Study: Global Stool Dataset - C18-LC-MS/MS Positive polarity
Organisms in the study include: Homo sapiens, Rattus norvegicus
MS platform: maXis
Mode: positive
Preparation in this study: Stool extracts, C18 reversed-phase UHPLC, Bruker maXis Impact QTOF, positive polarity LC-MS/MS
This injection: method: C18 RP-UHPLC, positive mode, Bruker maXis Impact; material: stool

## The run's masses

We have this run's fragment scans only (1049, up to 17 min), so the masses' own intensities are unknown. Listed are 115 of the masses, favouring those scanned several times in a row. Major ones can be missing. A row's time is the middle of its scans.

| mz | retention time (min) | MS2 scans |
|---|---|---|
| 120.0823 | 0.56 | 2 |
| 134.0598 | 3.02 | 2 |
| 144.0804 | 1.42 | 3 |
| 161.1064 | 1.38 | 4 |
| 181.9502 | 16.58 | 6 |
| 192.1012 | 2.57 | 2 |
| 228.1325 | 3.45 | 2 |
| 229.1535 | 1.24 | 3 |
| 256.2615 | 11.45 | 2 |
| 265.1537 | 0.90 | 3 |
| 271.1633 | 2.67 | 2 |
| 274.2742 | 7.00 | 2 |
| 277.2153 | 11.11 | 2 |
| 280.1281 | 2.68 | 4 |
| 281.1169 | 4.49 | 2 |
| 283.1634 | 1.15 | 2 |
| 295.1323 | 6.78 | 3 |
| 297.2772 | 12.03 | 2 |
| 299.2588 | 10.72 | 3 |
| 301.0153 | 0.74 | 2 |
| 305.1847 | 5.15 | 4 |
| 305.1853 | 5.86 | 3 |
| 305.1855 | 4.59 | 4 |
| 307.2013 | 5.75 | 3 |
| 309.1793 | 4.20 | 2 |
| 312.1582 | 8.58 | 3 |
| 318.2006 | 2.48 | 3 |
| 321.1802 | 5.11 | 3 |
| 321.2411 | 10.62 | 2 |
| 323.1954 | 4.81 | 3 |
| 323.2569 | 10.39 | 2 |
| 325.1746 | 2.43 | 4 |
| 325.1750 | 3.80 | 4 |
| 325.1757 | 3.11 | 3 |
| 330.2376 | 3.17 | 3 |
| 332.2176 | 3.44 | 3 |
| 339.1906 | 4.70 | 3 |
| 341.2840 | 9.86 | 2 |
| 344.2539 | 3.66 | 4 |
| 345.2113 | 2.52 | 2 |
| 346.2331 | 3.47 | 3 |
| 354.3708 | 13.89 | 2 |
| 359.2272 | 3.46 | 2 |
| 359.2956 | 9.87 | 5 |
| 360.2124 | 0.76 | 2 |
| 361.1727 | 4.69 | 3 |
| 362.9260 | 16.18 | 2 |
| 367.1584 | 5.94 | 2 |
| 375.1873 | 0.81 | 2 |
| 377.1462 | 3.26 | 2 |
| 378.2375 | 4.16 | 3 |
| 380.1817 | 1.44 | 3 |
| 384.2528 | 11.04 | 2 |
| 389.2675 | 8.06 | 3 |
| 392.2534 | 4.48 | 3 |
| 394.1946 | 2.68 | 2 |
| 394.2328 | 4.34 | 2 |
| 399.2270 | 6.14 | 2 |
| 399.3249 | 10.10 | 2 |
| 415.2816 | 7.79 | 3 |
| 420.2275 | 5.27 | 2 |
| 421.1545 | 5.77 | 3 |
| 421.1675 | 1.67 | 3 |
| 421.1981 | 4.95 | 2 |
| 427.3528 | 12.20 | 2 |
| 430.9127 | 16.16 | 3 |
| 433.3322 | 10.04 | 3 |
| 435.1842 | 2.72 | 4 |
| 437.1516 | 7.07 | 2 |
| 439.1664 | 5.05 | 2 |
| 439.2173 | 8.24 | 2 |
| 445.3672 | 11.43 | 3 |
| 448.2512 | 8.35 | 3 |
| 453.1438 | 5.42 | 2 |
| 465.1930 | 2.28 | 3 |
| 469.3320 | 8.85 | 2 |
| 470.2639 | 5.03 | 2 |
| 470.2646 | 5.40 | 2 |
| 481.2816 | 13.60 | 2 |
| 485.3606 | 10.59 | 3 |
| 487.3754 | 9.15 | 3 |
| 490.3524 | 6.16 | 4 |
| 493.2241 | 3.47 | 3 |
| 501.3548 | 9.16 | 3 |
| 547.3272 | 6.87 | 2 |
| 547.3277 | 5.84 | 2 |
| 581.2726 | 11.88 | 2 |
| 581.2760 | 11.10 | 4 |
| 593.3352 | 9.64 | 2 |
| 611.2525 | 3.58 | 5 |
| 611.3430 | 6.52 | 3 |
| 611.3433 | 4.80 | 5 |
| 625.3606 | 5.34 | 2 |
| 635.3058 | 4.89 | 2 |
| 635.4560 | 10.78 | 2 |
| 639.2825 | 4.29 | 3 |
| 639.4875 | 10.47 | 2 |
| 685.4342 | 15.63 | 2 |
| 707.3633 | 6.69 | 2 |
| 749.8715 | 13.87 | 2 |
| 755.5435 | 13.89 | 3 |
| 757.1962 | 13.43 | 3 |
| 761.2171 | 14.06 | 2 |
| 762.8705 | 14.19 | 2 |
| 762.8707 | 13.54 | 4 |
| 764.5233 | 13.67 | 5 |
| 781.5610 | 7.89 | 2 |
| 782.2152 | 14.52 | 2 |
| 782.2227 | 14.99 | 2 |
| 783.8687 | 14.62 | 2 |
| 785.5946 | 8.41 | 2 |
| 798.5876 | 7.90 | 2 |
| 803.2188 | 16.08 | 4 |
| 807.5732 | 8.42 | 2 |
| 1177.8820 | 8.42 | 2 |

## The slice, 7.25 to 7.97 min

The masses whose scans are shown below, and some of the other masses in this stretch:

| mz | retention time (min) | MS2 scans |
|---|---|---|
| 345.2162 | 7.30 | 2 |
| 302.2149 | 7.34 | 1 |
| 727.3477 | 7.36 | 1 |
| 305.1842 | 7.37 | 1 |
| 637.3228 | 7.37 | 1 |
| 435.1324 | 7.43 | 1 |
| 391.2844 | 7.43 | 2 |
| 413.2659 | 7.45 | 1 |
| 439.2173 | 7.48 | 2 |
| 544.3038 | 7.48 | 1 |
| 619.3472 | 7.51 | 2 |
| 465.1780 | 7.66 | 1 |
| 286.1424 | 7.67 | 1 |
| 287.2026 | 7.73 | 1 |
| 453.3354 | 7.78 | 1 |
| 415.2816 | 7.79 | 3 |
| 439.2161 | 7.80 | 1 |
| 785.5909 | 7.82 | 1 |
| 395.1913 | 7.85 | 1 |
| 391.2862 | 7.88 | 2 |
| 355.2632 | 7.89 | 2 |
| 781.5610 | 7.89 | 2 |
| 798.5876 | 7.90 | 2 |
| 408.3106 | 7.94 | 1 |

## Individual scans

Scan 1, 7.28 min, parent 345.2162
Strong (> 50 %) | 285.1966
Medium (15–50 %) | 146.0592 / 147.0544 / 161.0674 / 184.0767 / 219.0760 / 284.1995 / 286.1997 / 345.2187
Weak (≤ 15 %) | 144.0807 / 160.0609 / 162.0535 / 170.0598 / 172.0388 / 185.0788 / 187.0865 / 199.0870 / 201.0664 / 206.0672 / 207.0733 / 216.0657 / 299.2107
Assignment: Ion C20H29N2O3+, likely [M+H]+ of C20H28N2O3; structure open. (p = 0.83)

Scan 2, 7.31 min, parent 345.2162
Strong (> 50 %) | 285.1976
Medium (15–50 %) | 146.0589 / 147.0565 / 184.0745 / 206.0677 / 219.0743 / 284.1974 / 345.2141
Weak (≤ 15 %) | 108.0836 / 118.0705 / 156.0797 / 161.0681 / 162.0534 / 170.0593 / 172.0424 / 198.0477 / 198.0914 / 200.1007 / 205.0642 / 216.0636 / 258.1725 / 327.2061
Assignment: Ion C20H29N2O3+, likely [M+H]+ of C20H28N2O3; structure open. This scan alone may not settle the call. (p = 0.80)

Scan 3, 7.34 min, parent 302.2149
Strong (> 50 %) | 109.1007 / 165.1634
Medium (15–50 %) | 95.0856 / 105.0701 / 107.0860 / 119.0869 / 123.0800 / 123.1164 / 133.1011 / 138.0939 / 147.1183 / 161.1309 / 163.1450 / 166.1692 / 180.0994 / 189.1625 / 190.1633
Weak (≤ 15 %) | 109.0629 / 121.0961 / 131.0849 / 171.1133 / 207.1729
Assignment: Candidate ion formulas, none certain: C16H32NO2S+ 0.15. Fragments with one fitting formula: 165.1634 C12H21+, 123.1164 C9H15+, 121.0961 C4H13N2O2+, 109.1007 C8H13+, 95.0856 C7H11+.

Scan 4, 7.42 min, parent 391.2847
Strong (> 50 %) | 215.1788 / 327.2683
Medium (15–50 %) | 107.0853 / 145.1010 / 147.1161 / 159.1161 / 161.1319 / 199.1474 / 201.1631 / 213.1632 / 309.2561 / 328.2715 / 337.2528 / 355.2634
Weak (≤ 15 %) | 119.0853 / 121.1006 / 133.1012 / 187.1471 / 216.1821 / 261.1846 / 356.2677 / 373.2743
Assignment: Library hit: 12-Ketolithocholic acid; C24H38O4; [M+H]+; CC(CCC(=O)O)C1CCC2C3CCC4CC(O)CCC4(C)C3CC(=O)C12C. Belongs to Steroids and steroid derivatives.

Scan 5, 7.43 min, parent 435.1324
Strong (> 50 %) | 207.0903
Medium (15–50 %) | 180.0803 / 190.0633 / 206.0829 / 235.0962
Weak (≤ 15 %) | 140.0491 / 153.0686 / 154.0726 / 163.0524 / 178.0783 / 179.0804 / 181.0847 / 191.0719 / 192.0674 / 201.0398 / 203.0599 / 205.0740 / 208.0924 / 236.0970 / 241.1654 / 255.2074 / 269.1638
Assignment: Ion C22H20ClN6O2+, likely [M+H]+ of C22H19ClN6O2; structure open. (p = 0.80)

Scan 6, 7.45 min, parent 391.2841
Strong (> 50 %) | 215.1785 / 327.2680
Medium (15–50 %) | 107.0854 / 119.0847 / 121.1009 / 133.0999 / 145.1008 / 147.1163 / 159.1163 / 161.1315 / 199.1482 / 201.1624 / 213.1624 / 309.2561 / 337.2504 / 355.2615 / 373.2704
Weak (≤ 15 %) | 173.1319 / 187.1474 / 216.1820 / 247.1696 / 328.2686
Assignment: [M+H]+ of 12-Ketolithocholic acid (C24H38O4); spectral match. CC(CCC(=O)O)C1CCC2C3CCC4CC(O)CCC4(C)C3CC(=O)C12C No standard was run, so an isomer is possible. Compound class: Steroids and steroid derivatives.

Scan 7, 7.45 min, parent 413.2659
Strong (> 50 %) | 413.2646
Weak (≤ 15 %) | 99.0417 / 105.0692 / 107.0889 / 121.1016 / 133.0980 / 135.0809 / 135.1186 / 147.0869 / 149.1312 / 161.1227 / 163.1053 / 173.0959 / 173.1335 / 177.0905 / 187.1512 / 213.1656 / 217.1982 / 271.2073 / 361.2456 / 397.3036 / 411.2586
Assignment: Elutes with scan 4, and the two masses fit one molecule, C24H38O4, as [M+H]+ there and [M+Na]+ here. So this ion is probably C24H38NaO4+.

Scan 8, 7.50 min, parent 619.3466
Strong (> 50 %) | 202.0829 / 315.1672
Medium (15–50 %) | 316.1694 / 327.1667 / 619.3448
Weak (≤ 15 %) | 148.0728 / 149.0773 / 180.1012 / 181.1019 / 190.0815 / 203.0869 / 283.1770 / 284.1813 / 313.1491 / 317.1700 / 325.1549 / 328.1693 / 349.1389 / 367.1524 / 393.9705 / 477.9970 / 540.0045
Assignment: Likely Stercobilinogen, CCC1C(=O)NC(Cc2[nH]c(Cc3[nH]c(CC4NC(=O)C(C)C4CC)c(C)c3CCC(=O)O)c(CCC(=O)O)c2C)C1C (C33H48N4O6, [M+Na]+). (p = 0.76).
Structure candidates for C33H48N4O6 [M+Na]+, most likely first:
76% Stercobilinogen, CCC1C(=O)NC(Cc2[nH]c(Cc3[nH]c(CC4NC(=O)C(C)C4CC)c(C)c3CCC(=O)O)c(CCC(=O)O)c2C)C1C
24% something else

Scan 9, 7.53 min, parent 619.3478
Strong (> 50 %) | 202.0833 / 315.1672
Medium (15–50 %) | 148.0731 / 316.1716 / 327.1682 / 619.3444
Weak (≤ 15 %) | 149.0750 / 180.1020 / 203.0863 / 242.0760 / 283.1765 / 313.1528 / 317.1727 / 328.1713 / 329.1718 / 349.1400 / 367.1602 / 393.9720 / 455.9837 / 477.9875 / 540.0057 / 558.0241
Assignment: Likely Stercobilinogen, CCC1C(=O)NC(Cc2[nH]c(Cc3[nH]c(CC4NC(=O)C(C)C4CC)c(C)c3CCC(=O)O)c(CCC(=O)O)c2C)C1C (C33H48N4O6, [M+Na]+). (p = 0.76).
Structure candidates for C33H48N4O6 [M+Na]+, most likely first:
76% Stercobilinogen, CCC1C(=O)NC(Cc2[nH]c(Cc3[nH]c(CC4NC(=O)C(C)C4CC)c(C)c3CCC(=O)O)c(CCC(=O)O)c2C)C1C
24% something else

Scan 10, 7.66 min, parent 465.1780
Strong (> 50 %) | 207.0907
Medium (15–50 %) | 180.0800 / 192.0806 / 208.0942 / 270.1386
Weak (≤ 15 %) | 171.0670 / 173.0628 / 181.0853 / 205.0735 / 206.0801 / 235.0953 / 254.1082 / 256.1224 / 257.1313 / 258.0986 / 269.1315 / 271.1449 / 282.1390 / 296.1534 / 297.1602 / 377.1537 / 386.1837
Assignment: Likely CCCCc1nc(Cl)c(COC(C)=O)n1Cc1ccc(-c2ccccc2-c2nn[nH]n2)cc1 (C24H25ClN6O2, [M+H]+). (p = 0.79). Class: Azoles.
Structure candidates for C24H25ClN6O2 [M+H]+, most likely first:
79% CCCCc1nc(Cl)c(COC(C)=O)n1Cc1ccc(-c2ccccc2-c2nn[nH]n2)cc1
21% something else

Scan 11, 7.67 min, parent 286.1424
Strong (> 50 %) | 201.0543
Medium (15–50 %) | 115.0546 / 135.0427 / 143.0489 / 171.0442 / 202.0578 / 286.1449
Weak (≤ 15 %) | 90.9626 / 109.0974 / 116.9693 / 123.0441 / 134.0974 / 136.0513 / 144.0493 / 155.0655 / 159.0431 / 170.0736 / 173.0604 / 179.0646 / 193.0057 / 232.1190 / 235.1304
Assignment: C17H19NO3, [M+H]+: Piperine or an isomer (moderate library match). O=C(C=CC=Cc1ccc2c(c1)OCO2)N1CCCCC1. Belongs to Alkaloids and derivatives.

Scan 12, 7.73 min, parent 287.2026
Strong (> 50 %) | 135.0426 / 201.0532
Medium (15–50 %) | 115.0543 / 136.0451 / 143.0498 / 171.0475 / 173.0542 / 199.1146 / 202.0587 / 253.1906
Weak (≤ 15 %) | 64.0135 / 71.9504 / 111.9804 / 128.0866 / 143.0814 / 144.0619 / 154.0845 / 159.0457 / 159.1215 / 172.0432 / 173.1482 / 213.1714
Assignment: Ion formula probably C19H27O2+. This scan alone may not settle the call. Some main peaks are unassigned, so the spectrum may be mixed.

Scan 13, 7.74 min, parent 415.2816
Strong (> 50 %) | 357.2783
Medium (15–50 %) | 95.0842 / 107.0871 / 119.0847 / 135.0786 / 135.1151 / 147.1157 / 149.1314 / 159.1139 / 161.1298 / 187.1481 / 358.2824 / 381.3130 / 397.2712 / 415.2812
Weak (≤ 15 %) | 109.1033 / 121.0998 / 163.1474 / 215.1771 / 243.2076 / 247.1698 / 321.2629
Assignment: Ion C24H40NaO4+, likely [M+Na]+ of C24H40O4; structure open. (p = 0.95). Class: Steroids and steroid derivatives.
Structure candidates for C24H40O4 [M+Na]+, most likely first:
7% CC(CCC(=O)O)C1CCC2C3CCC4CC(O)CCC4(C)C3C(O)CC12C
7% 11beta,12beta-Dihydroxy-5beta-cholan-24-oic Acid, CC(CCC(=O)O)C1CCC2C3CCC4CCCCC4(C)C3C(O)C(O)C12C
6% 1beta,3alpha-Dihydroxy-5beta-cholan-24-oic Acid, CC(CCC(=O)O)C1CCC2C3CCC4CC(O)CC(O)C4(C)C3CCC12C
5% Deoxycholic acid, CC(CCC(=O)O)C1CCC2C3CCC4CC(O)CCC4(C)C3CC(O)C12C
4% ChenoDeoxyCholic acid, CC(CCC(=O)O)C1CCC2C3C(O)CC4CC(O)CCC4(C)C3CCC12C
71% something else

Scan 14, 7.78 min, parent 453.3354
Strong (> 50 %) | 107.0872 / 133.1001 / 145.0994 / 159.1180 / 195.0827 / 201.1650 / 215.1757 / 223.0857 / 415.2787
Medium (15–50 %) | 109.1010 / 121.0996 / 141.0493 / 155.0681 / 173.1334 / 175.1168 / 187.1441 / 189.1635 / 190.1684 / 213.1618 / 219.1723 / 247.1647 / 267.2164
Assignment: Fragments with one fitting formula: 173.1334 C13H17+, 109.1010 C8H13+.

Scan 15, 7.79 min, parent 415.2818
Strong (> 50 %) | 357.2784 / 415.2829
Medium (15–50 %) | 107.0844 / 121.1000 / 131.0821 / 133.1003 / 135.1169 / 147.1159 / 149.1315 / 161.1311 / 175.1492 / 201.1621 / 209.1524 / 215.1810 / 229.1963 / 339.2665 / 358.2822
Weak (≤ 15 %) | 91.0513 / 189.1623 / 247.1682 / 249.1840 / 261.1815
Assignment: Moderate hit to ChenoDeoxyCholic acid, C(C)(CCC(=O)O)C1CCC2C3C(O)CC4CC(O)CCC4(C)C3CCC12C; C24H40O4 as [M+Na]+. The formula is firmer than the structure. Could also be CC(CCC(=O)O)C1CCC2C3CCC4C(O)C(O)CCC4(C)C3CCC12C. Class: Lipids and lipid-like molecules > Steroids and steroid derivatives.

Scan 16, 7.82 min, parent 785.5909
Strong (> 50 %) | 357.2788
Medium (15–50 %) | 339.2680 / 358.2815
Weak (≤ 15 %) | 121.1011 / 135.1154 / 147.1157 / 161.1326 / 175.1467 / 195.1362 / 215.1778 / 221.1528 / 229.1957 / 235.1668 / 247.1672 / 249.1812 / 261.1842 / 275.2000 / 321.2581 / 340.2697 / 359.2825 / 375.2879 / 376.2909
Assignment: Comes out with scan 15, and the two masses fit one molecule, C24H40O4, as [M+Na]+ there and [2M+H]+ here. So this ion is probably C48H81O8+.

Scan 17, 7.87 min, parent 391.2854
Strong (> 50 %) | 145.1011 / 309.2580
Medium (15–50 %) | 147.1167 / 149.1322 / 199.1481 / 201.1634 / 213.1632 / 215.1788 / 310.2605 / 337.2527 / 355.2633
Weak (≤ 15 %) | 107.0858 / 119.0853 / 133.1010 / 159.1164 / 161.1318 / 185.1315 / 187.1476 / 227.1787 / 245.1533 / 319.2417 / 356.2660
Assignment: [M+H]+ of 12-Ketolithocholic acid (C24H38O4); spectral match. C12(C)C(=O)CC3C(CCC4CC(O)CCC43C)C1CCC2C(C)CCC(=O)O. Compound class: Lipids and lipid-like molecules / Steroids and steroid derivatives.

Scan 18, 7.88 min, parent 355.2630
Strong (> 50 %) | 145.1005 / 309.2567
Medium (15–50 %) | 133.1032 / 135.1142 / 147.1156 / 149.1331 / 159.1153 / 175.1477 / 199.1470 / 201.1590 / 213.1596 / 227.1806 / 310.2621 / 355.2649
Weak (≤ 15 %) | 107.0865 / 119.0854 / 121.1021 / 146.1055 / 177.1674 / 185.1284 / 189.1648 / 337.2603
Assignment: Elutes with scan 17, and the two masses fit one molecule, C24H38O4, as [M+H]+ there and [M+H-2H2O]+ here. So this ion is probably C24H35O2+.

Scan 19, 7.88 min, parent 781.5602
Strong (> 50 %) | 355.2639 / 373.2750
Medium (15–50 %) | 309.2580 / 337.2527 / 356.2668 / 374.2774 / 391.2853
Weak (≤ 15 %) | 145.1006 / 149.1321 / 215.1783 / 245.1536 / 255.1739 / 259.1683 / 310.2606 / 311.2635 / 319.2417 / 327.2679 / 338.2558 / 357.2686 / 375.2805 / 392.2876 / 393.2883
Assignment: Appears at about the same time as scan 17, and together they fit one molecule, C24H38O4, as [M+H]+ there and [2M+H]+ here. The ion is then C48H77O8+.

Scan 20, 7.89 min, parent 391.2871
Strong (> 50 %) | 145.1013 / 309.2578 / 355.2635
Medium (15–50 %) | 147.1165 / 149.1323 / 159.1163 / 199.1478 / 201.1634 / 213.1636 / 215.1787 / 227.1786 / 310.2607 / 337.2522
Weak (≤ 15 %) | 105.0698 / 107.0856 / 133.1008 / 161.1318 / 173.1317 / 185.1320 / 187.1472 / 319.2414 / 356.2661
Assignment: Neutral formula C24H38O4 ([M+H]+); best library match 12-Ketolithocholic acid, SMILES CC(CCC(=O)O)C1CCC2C3CCC4CC(O)CCC4(C)C3CC(=O)C12C. No standard was run, so an isomer is possible. Belongs to Steroids and steroid derivatives.

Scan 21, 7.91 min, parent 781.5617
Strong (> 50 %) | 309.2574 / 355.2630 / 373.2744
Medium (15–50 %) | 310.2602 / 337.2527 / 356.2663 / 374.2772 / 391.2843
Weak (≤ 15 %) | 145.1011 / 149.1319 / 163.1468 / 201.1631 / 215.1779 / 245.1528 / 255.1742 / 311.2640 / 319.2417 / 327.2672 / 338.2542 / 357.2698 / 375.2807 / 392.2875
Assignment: Appears at about the same time as scan 17, and the two masses fit one molecule, C24H38O4, as [M+H]+ there and [2M+H]+ here. So this ion is probably C48H77O8+.

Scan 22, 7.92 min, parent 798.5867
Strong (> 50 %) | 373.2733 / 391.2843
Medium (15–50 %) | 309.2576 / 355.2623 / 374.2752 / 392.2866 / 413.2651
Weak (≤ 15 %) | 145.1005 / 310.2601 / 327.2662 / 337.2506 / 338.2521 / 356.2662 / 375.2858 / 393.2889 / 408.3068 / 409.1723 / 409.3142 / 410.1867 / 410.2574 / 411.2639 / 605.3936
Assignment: Comes out with scan 17, and the two masses fit one molecule, C24H38O4, as [M+H]+ there and [2M+NH4]+ here. So this ion is probably C48H80NO8+.

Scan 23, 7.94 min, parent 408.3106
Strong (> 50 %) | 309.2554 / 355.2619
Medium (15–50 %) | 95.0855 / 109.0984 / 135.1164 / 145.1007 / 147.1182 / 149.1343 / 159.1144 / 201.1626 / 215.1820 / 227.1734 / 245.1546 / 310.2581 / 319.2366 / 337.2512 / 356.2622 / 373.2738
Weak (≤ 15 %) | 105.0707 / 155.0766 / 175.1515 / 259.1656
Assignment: Comes out with scan 17, and the two masses fit one molecule, C24H38O4, as [M+H]+ there and [M+NH4]+ here. [M+NH4]+ of C24H38O4; best candidate, uncertain: 12-Ketolithocholic acid, CC(CCC(=O)O)C1CCC2C3CCC4CC(O)CCC4(C)C3CC(=O)C12C.

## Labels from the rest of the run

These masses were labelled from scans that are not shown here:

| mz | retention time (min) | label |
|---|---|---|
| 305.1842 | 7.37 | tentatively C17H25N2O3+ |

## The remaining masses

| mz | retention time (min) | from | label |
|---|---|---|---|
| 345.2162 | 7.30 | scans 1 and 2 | probably C20H28N2O3 [M+H]+ |
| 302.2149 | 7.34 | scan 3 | no label |
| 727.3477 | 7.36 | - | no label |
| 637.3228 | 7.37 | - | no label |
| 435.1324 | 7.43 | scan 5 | probably C22H19ClN6O2 [M+H]+ |
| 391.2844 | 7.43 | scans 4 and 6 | putatively 12-Ketolithocholic acid, C24H38O4 [M+H]+ |
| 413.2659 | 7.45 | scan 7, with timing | probably [M+Na]+ of the molecule that gives 391.2844 (putatively 12-Ketolithocholic acid) |
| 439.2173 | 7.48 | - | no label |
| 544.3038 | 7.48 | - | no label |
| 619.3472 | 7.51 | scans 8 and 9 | likely Stercobilinogen, C33H48N4O6 [M+Na]+ |
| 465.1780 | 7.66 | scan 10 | likely CCCCc1nc(Cl)c(COC(C)=O)n1Cc1ccc(-c2ccccc2-c2nn[nH]n2)cc1, C24H25ClN6O2 [M+H]+ |
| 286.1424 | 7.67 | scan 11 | tentatively Piperine or an isomer, C17H19NO3 [M+H]+ |
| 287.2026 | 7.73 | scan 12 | tentatively C19H27O2+ (the spectrum may be mixed) |
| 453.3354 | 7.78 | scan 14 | no label |
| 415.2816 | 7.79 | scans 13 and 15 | tentatively ChenoDeoxyCholic acid or an isomer, C24H40O4 [M+Na]+ |
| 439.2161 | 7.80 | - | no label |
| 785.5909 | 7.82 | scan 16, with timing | probably [2M+H]+ of the molecule that gives 415.2816 (tentatively ChenoDeoxyCholic acid or an isomer) |
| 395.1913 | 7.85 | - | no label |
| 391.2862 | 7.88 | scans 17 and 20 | putatively 12-Ketolithocholic acid, C24H38O4 [M+H]+ |
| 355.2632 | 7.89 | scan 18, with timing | probably [M+H-2H2O]+ of the molecule that gives 391.2862 (putatively 12-Ketolithocholic acid) |
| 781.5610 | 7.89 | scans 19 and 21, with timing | probably [2M+H]+ of the molecule that gives 391.2862 (putatively 12-Ketolithocholic acid) |
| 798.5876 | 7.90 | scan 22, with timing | probably [2M+NH4]+ of the molecule that gives 391.2862 (putatively 12-Ketolithocholic acid) |
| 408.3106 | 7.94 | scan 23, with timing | probably [M+NH4]+ of the molecule that gives 391.2862 (putatively 12-Ketolithocholic acid) |

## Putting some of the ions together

- At 7.43 min, 2 masses probably come from one molecule, putatively 12-Ketolithocholic acid (C24H38O4): 391.2844 [M+H]+ and 413.2659 [M+Na]+.
- At 7.79 min, 2 masses probably come from one molecule, tentatively ChenoDeoxyCholic acid or an isomer (C24H40O4): 415.2816 [M+Na]+ and 785.5909 [2M+H]+.
- At 7.88 min, 5 masses probably come from one molecule, putatively 12-Ketolithocholic acid (C24H38O4): 391.2862 [M+H]+, 408.3106 [M+NH4]+, 355.2632 [M+H-2H2O]+, 781.5610 [2M+H]+ and 798.5876 [2M+NH4]+.